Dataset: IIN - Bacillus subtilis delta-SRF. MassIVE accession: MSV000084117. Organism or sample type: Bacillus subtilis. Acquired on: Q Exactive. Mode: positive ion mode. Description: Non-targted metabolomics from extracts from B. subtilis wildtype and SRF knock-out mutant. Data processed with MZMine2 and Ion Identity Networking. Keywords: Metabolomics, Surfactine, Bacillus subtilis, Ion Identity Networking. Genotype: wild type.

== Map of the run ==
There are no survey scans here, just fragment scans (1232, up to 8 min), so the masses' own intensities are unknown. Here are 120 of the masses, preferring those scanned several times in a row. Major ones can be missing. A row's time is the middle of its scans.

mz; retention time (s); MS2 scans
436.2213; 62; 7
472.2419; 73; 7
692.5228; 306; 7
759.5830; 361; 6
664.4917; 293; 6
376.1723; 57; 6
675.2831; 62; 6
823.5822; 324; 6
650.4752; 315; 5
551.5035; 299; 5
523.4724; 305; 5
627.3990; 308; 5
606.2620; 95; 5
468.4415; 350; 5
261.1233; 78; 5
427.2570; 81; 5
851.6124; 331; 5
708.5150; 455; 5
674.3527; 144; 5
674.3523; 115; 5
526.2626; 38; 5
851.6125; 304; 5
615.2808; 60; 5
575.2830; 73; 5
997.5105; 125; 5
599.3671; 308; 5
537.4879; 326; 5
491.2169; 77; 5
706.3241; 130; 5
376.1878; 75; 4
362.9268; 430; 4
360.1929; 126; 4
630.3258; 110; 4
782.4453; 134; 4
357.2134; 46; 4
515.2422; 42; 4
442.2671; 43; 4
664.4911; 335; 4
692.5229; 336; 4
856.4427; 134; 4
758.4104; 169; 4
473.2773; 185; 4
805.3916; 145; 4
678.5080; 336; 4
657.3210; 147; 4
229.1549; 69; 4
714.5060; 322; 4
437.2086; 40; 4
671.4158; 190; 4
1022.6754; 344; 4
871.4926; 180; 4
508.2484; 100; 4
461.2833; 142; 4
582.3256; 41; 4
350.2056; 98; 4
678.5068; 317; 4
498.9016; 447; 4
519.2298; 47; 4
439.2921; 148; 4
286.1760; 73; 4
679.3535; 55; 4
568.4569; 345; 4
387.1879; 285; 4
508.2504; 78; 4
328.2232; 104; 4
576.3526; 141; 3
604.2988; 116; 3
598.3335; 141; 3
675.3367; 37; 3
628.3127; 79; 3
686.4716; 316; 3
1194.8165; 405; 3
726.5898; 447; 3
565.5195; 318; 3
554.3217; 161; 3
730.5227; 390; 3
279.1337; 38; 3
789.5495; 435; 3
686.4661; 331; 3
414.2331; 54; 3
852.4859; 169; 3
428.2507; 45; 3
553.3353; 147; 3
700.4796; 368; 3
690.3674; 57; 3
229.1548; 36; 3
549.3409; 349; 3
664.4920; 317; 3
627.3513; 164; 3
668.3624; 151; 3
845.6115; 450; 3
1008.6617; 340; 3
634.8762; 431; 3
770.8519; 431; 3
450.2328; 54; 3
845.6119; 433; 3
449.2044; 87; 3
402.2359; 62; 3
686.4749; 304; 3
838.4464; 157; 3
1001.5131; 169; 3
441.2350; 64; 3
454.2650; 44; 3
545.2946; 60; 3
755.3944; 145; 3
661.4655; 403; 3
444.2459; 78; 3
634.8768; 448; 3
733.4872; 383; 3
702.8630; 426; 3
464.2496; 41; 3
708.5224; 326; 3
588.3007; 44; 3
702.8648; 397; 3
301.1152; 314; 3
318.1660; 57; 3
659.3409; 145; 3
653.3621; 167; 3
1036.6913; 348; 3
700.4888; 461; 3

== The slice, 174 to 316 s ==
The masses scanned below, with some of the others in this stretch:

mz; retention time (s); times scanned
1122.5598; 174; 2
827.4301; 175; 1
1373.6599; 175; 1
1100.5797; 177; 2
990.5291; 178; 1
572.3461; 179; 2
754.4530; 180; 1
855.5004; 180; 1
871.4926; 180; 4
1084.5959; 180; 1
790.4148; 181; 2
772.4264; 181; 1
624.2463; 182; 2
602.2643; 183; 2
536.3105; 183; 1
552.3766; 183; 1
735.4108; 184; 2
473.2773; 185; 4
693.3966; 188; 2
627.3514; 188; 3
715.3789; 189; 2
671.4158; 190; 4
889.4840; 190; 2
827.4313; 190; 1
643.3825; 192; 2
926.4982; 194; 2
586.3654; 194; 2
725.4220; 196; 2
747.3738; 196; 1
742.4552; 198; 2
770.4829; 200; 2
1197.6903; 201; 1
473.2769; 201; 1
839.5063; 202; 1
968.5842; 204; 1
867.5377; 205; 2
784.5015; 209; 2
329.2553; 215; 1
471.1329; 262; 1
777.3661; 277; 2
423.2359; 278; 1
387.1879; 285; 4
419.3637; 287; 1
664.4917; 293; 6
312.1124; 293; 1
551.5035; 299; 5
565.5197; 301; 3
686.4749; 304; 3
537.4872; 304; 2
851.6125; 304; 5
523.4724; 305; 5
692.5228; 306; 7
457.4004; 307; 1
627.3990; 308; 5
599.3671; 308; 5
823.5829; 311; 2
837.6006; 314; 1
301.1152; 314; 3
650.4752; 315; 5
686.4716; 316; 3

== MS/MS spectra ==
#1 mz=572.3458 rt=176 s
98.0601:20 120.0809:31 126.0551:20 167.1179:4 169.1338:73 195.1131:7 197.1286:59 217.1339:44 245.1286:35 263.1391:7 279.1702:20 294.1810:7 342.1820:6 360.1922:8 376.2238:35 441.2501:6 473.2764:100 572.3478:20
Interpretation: Tentatively CC(C)CC(NC(=O)C(Cc1ccccc1)NC(=O)C1CCCN1C(=O)C1CCCN1C(=O)C(N)C(C)C)C(=O)O or a related isomer (C30H45N5O6, [M+H]+). Class: Polypeptides.

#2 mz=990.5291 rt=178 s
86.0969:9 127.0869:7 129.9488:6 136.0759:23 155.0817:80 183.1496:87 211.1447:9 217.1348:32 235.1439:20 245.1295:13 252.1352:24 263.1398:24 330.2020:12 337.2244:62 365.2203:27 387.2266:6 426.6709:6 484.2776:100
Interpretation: Ion C50H72N9O12+, likely [M+H]+ of C50H71N9O12; structure open.

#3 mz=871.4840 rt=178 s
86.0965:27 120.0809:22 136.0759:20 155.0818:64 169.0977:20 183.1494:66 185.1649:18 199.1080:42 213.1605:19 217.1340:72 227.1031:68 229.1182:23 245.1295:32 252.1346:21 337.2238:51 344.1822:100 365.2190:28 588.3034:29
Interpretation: Fragments with one fitting formula: 155.0818 C7H11N2O2+, 136.0759 C8H10NO+, 120.0809 C8H10N+, 86.0965 C5H12N+. Often a marker: 136.0759 (tyrosine immonium), 120.0809 (phenylalanine immonium), 86.0965 (leucine or isoleucine immonium); isomers are possible.

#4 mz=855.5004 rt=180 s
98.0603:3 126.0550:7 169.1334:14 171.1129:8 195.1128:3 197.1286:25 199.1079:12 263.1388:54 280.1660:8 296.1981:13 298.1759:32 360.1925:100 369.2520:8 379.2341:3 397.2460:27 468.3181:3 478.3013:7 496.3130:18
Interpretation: Tentatively CC(C)C(NC(=O)C(NC(=O)C1CCCN1C(=O)C(N)C(C)O)C(C)C)C(=O)NC(C(=O)N1CCCC1C(=O)N1CCCC1C(=O)NC(Cc1ccccc1)C(=O)O)C(C)C or a related isomer (C43H66N8O10, [M+H]+).

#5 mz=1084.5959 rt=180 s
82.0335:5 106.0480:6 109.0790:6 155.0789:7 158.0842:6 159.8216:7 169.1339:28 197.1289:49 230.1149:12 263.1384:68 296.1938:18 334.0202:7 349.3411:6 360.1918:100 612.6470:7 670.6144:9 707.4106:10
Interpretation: Ion C52H82N11O14+, likely [M+H]+ of C52H81N11O14; structure open.
Ranked candidates for C52H81N11O14 [M+H]+: CC(C)C(NC(=O)C(NC(=O)C1CCCN1C(=O)C(NC(=O)C(CCC(N)=O)NC(=O)C(N)C(C)O)C(C)O)C(C)C)C(=O)NC(C(=O)N1CCCC1C(=O)N1CCCC1C(=O)NC(Cc1ccccc1)C(=O)O)C(C)C: 0.35; not listed: 0.65

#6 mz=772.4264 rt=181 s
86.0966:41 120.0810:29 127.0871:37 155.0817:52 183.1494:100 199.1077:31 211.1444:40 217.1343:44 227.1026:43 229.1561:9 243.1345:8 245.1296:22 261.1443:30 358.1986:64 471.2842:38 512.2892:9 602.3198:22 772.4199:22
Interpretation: Best ion formula, uncertain: C38H58N7O10+.

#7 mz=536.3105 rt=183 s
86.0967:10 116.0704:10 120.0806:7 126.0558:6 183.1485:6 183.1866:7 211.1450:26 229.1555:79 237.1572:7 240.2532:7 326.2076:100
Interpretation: Best ion formula, uncertain: C26H42N5O7+.

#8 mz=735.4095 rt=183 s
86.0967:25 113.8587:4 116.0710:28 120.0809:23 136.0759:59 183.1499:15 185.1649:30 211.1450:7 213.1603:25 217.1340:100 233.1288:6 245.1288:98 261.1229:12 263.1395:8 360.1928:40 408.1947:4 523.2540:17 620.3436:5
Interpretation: Tentatively CC(C)CC(N)C(=O)NC(C(=O)NC(Cc1ccc(O)cc1)C(=O)N1CCCC1C(=O)NC(Cc1ccccc1)C(=O)N1CCCC1C(=O)O)C(C)C or a related isomer (C39H54N6O8, [M+H]+).

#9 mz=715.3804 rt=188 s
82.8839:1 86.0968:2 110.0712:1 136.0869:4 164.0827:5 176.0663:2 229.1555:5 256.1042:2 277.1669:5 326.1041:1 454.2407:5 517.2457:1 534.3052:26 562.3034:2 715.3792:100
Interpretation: Fragments with one fitting formula: 136.0869 C7H10N3+, 86.0968 C5H12N+.

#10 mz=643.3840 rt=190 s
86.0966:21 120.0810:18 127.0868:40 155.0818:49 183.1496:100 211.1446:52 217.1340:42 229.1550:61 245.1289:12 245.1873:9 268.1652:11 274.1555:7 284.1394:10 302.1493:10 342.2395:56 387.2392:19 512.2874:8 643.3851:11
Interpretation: Ion C33H51N6O7+, likely [M+H]+ of C33H50N6O7; structure open. Class: Polypeptides.
Ranked candidates for C33H50N6O7 [M+H]+: CCC(C)C(NC(=O)C1CCCN1C(=O)C(Cc1ccccc1)NC(=O)C1CCCN1C(=O)CN)C(=O)NC(CC(C)C)C(=O)O: 0.14; CCC(C)C(NC(=O)C(NC(=O)C1CCCN1C(=O)C(Cc1ccccc1)NC(=O)C1CCCN1C(=O)CN)C(C)CC)C(=O)O: 0.09; CC(C)CC(NC(=O)C(CC(C)C)NC(=O)C1CCCN1C(=O)C(Cc1ccccc1)NC(=O)C1CCCN1C(=O)CN)C(=O)O (in silico): 0.04; not listed: 0.73

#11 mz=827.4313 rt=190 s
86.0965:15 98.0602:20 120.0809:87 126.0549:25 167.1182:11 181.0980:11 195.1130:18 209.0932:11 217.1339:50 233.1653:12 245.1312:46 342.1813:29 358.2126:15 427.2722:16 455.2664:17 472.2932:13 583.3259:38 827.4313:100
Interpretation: Ion C40H59N8O11+, likely [M+H]+ of C40H58N8O11; structure open.

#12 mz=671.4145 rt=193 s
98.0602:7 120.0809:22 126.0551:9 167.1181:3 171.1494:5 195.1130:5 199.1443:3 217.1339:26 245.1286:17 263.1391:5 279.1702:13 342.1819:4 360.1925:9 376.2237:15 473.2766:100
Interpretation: Ion C35H55N6O7+, likely [M+H]+ of C35H54N6O7; structure open.
Ranked candidates for C35H54N6O7 [M+H]+: CC(C)CC(NC(=O)C(Cc1ccccc1)NC(=O)C1CCCN1C(=O)C1CCCN1C(=O)C(NC(=O)C(N)C(C)C)C(C)C)C(=O)O: 0.47; CCC(C)C(NC(=O)C(Cc1ccccc1)NC(=O)C1CCCN1C(=O)C1CCCN1C(=O)C(NC(=O)C(N)C(C)C)C(C)C)C(=O)O (in silico): 0.03; not listed: 0.50

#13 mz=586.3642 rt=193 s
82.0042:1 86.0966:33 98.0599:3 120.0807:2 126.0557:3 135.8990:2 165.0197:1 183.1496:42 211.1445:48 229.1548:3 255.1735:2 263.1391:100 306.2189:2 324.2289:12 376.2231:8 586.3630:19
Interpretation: Tentatively CC(C)CC(N)C(=O)N1CCCC1C(=O)NC(CC(C)C)C(=O)N1CCCC1C(=O)NC(Cc1ccccc1)C(=O)O or a related isomer (C31H47N5O6, [M+H]+).
Ranked candidates for C31H47N5O6 [M+H]+: CC(C)CC(N)C(=O)N1CCCC1C(=O)NC(CC(C)C)C(=O)N1CCCC1C(=O)NC(Cc1ccccc1)C(=O)O: 0.34; not listed: 0.66

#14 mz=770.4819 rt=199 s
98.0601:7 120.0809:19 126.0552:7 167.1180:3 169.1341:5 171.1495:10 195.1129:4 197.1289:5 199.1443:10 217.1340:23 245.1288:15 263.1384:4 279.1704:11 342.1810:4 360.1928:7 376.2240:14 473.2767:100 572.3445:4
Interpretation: Ion C40H64N7O8+, likely [M+H]+ of C40H63N7O8; structure open.
Ranked candidates for C40H63N7O8 [M+H]+: CC(C)CC(NC(=O)C(Cc1ccccc1)NC(=O)C1CCCN1C(=O)C1CCCN1C(=O)C(NC(=O)C(NC(=O)C(N)C(C)C)C(C)C)C(C)C)C(=O)O (in silico): 0.14; not listed: 0.86

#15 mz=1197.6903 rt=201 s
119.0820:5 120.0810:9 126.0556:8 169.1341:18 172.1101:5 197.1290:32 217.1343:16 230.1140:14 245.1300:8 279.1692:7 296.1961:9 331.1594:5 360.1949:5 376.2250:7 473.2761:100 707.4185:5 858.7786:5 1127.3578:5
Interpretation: Fragments with one fitting formula: 169.1341 C9H17N2O+, 126.0556 C6H8NO2+, 120.0810 C8H10N+.

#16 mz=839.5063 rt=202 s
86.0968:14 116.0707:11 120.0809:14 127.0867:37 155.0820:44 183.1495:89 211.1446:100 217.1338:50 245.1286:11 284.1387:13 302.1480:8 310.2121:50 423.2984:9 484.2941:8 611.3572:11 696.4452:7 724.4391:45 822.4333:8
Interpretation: Fragments with one fitting formula: 120.0809 C8H10N+, 116.0707 C5H10NO2+, 86.0968 C5H12N+.

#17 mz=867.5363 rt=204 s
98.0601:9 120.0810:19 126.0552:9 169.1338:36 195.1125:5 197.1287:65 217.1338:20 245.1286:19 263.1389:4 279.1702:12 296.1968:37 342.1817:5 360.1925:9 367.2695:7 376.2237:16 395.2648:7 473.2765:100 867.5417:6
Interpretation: Best ion formula, uncertain: C45H71N8O9+.

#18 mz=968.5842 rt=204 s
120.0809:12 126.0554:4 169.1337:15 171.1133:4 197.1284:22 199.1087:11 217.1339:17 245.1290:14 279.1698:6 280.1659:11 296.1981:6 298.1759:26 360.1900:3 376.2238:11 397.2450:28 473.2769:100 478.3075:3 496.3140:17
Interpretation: Tentatively CC(C)CC(NC(=O)C(Cc1ccccc1)NC(=O)C1CCCN1C(=O)C1CCCN1C(=O)C(NC(=O)C(NC(=O)C(NC(=O)C1CCCN1C(=O)C(N)C(C)O)C(C)C)C(C)C)C(C)C)C(=O)O or a related isomer (C49H77N9O11, [M+H]+). Class: Polypeptides.
Ranked candidates for C49H77N9O11 [M+H]+: CC(C)CC(NC(=O)C(Cc1ccccc1)NC(=O)C1CCCN1C(=O)C1CCCN1C(=O)C(NC(=O)C(NC(=O)C(NC(=O)C1CCCN1C(=O)C(N)C(C)O)C(C)C)C(C)C)C(C)C)C(=O)O: 0.29; not listed: 0.71

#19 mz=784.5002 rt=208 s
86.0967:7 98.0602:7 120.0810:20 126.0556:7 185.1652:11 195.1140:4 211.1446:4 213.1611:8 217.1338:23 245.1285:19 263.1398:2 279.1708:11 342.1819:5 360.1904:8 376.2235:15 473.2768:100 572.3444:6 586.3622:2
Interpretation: Ion C41H66N7O8+, likely [M+H]+ of C41H65N7O8; structure open.

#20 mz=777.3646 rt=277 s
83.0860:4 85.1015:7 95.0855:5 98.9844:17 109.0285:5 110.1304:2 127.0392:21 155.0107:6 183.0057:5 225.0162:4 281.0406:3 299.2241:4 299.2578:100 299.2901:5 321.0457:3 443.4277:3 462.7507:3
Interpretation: Fragments with one fitting formula: 127.0392 C6H7O3+, 85.1015 C6H13+.

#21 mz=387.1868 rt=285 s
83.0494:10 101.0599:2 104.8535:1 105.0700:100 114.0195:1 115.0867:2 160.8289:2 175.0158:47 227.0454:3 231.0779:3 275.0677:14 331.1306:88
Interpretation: Fragments with one fitting formula: 105.0700 C8H9+, 83.0494 C5H7O+.

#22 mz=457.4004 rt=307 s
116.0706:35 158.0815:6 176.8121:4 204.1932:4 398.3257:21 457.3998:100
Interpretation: Neutral losses: C3H9N to 398.3257. Best ion formula, uncertain: C26H53N2O4+.

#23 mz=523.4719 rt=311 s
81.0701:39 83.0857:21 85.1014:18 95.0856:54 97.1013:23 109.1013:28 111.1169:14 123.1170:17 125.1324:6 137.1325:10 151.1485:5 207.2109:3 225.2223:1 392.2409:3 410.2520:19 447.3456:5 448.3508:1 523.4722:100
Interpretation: Best ion formula, uncertain: C33H63O4+.

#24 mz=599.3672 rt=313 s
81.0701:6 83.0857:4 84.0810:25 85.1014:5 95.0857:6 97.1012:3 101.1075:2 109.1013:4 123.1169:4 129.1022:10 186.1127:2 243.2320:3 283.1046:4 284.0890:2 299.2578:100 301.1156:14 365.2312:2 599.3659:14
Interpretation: Fragments with one fitting formula: 95.0857 C7H11+, 84.0810 C5H10N+, 81.0701 C6H9+. Often a marker: 84.0810 (lysine or pipecolate immonium); isomers are possible.

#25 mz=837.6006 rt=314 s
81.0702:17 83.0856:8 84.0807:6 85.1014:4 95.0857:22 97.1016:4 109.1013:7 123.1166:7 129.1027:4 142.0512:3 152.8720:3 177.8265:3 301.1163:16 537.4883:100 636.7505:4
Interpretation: Ion C43H86N2O11P+, likely [M+H]+ of C43H85N2O11P; structure open.
Ranked candidates for C43H85N2O11P [M+H]+: CCCCCCCCCCCCCCCC(=O)OC(COC(=O)CCCCCCCCCCCCCC)COP(=O)(O)OCC(O)COC(=O)C(N)CCCCN: 0.17; CCCCCCCCCCCCCCCC(=O)OCC(COP(=O)(O)OCC(O)COC(=O)C(N)CCCCN)OC(=O)CCCCCCCCCCCCCC (in silico): 0.06; not listed: 0.77

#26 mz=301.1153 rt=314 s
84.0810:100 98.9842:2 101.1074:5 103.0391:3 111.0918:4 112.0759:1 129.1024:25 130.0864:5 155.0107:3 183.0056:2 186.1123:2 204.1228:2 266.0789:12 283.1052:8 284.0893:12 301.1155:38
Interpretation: Neutral losses: NH3 to 284.0893, H2O + NH3 to 266.0789. Ion C9H22N2O7P+, likely [M+H]+ of C9H21N2O7P; structure open.
Ranked candidates for C9H21N2O7P [M+H]+: NCCCCC(N)C(=O)OCC(O)COP(=O)(O)O (in silico): 0.18; not listed: 0.82

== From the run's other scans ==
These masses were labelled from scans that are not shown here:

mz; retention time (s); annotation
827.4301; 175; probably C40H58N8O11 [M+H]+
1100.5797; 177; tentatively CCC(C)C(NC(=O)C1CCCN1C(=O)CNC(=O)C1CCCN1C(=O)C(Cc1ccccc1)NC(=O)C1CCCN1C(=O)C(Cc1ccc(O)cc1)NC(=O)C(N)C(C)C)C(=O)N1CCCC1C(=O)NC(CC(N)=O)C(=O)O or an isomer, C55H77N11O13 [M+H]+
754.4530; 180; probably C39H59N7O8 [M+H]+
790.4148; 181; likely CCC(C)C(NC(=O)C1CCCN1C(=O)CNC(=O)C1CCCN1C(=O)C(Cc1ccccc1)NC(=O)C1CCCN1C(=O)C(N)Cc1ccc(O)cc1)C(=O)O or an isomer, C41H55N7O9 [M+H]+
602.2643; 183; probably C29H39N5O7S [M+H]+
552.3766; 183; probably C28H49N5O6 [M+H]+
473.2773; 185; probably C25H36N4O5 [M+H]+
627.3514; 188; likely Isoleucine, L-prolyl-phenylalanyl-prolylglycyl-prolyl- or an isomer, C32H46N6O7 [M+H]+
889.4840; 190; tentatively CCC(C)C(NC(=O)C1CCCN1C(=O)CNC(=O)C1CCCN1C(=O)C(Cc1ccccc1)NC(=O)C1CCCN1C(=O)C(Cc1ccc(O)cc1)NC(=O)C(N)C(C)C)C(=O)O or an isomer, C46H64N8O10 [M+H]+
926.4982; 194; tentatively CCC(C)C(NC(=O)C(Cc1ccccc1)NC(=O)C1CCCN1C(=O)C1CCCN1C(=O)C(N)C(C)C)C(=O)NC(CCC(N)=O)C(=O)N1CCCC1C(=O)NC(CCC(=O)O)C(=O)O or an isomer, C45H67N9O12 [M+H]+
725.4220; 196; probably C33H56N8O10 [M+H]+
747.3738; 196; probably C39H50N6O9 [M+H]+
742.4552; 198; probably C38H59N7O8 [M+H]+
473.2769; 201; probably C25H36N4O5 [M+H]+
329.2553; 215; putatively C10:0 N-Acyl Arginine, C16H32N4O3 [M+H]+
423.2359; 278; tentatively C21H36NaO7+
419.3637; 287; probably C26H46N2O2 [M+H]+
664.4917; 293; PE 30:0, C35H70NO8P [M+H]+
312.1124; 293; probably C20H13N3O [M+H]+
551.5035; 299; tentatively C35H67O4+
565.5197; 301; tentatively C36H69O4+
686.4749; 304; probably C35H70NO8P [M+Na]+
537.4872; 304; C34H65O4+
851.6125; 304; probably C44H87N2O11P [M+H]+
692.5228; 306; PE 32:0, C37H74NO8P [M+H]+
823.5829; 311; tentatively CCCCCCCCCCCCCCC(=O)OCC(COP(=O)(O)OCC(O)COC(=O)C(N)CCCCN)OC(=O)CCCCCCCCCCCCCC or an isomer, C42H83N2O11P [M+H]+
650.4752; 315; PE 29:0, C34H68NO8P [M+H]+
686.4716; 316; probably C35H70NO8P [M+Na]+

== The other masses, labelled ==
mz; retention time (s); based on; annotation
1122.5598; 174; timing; probably [M+Na]+ of the molecule that gives 1100.5797 (C55H77N11O13)
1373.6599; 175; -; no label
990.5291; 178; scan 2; probably C50H71N9O12 [M+H]+
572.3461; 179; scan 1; tentatively CC(C)CC(NC(=O)C(Cc1ccccc1)NC(=O)C1CCCN1C(=O)C1CCCN1C(=O)C(N)C(C)C)C(=O)O or an isomer, C30H45N5O6 [M+H]+
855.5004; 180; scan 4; tentatively CC(C)C(NC(=O)C(NC(=O)C1CCCN1C(=O)C(N)C(C)O)C(C)C)C(=O)NC(C(=O)N1CCCC1C(=O)N1CCCC1C(=O)NC(Cc1ccccc1)C(=O)O)C(C)C or an isomer, C43H66N8O10 [M+H]+
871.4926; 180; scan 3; no label
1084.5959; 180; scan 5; probably C52H81N11O14 [M+H]+
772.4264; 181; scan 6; tentatively C38H58N7O10+
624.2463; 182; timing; probably [M+Na]+ of the molecule that gives 602.2643 (C29H39N5O7S)
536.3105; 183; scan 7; tentatively C26H42N5O7+
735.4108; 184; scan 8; tentatively CC(C)CC(N)C(=O)NC(C(=O)NC(Cc1ccc(O)cc1)C(=O)N1CCCC1C(=O)NC(Cc1ccccc1)C(=O)N1CCCC1C(=O)O)C(C)C or an isomer, C39H54N6O8 [M+H]+
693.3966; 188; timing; probably [M+Na]+ of the molecule that gives 671.4158 (C35H54N6O7)
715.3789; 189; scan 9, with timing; probably [M+2Na-H]+ of the molecule that gives 671.4158 (C35H54N6O7)
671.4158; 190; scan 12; probably C35H54N6O7 [M+H]+
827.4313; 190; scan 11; probably C40H58N8O11 [M+H]+
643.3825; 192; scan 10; probably C33H50N6O7 [M+H]+
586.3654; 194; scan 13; tentatively CC(C)CC(N)C(=O)N1CCCC1C(=O)NC(CC(C)C)C(=O)N1CCCC1C(=O)NC(Cc1ccccc1)C(=O)O or an isomer, C31H47N5O6 [M+H]+
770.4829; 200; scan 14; probably C40H63N7O8 [M+H]+
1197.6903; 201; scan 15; no label
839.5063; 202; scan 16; no label
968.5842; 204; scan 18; tentatively CC(C)CC(NC(=O)C(Cc1ccccc1)NC(=O)C1CCCN1C(=O)C1CCCN1C(=O)C(NC(=O)C(NC(=O)C(NC(=O)C1CCCN1C(=O)C(N)C(C)O)C(C)C)C(C)C)C(C)C)C(=O)O or an isomer, C49H77N9O11 [M+H]+
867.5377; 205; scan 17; tentatively C45H71N8O9+
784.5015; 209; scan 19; probably C41H65N7O8 [M+H]+
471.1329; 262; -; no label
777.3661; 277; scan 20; no label
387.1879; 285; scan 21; no label
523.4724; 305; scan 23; tentatively C33H63O4+
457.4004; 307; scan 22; tentatively C26H53N2O4+
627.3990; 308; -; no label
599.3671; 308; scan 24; no label
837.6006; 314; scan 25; probably C43H85N2O11P [M+H]+
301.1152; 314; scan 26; probably C9H21N2O7P [M+H]+

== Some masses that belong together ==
- At 177 s, 2 masses probably come from one molecule, tentatively CCC(C)C(NC(=O)C1CCCN1C(=O)CNC(=O)C1CCCN1C(=O)C(Cc1ccccc1)NC(=O)C1CCCN1C(=O)C(Cc1ccc(O)cc1)NC(=O)C(N)C(C)C)C(=O)N1CCCC1C(=O)NC(CC(N)=O)C(=O)O or an isomer (C55H77N11O13): 1100.5797 [M+H]+ and 1122.5598 [M+Na]+.
- At 183 s, 2 masses probably come from one molecule, C29H39N5O7S: 602.2643 [M+H]+ and 624.2463 [M+Na]+.
- At 190 s, 3 masses probably come from one molecule, C35H54N6O7: 671.4158 [M+H]+, 693.3966 [M+Na]+ and 715.3789 [M+2Na-H]+.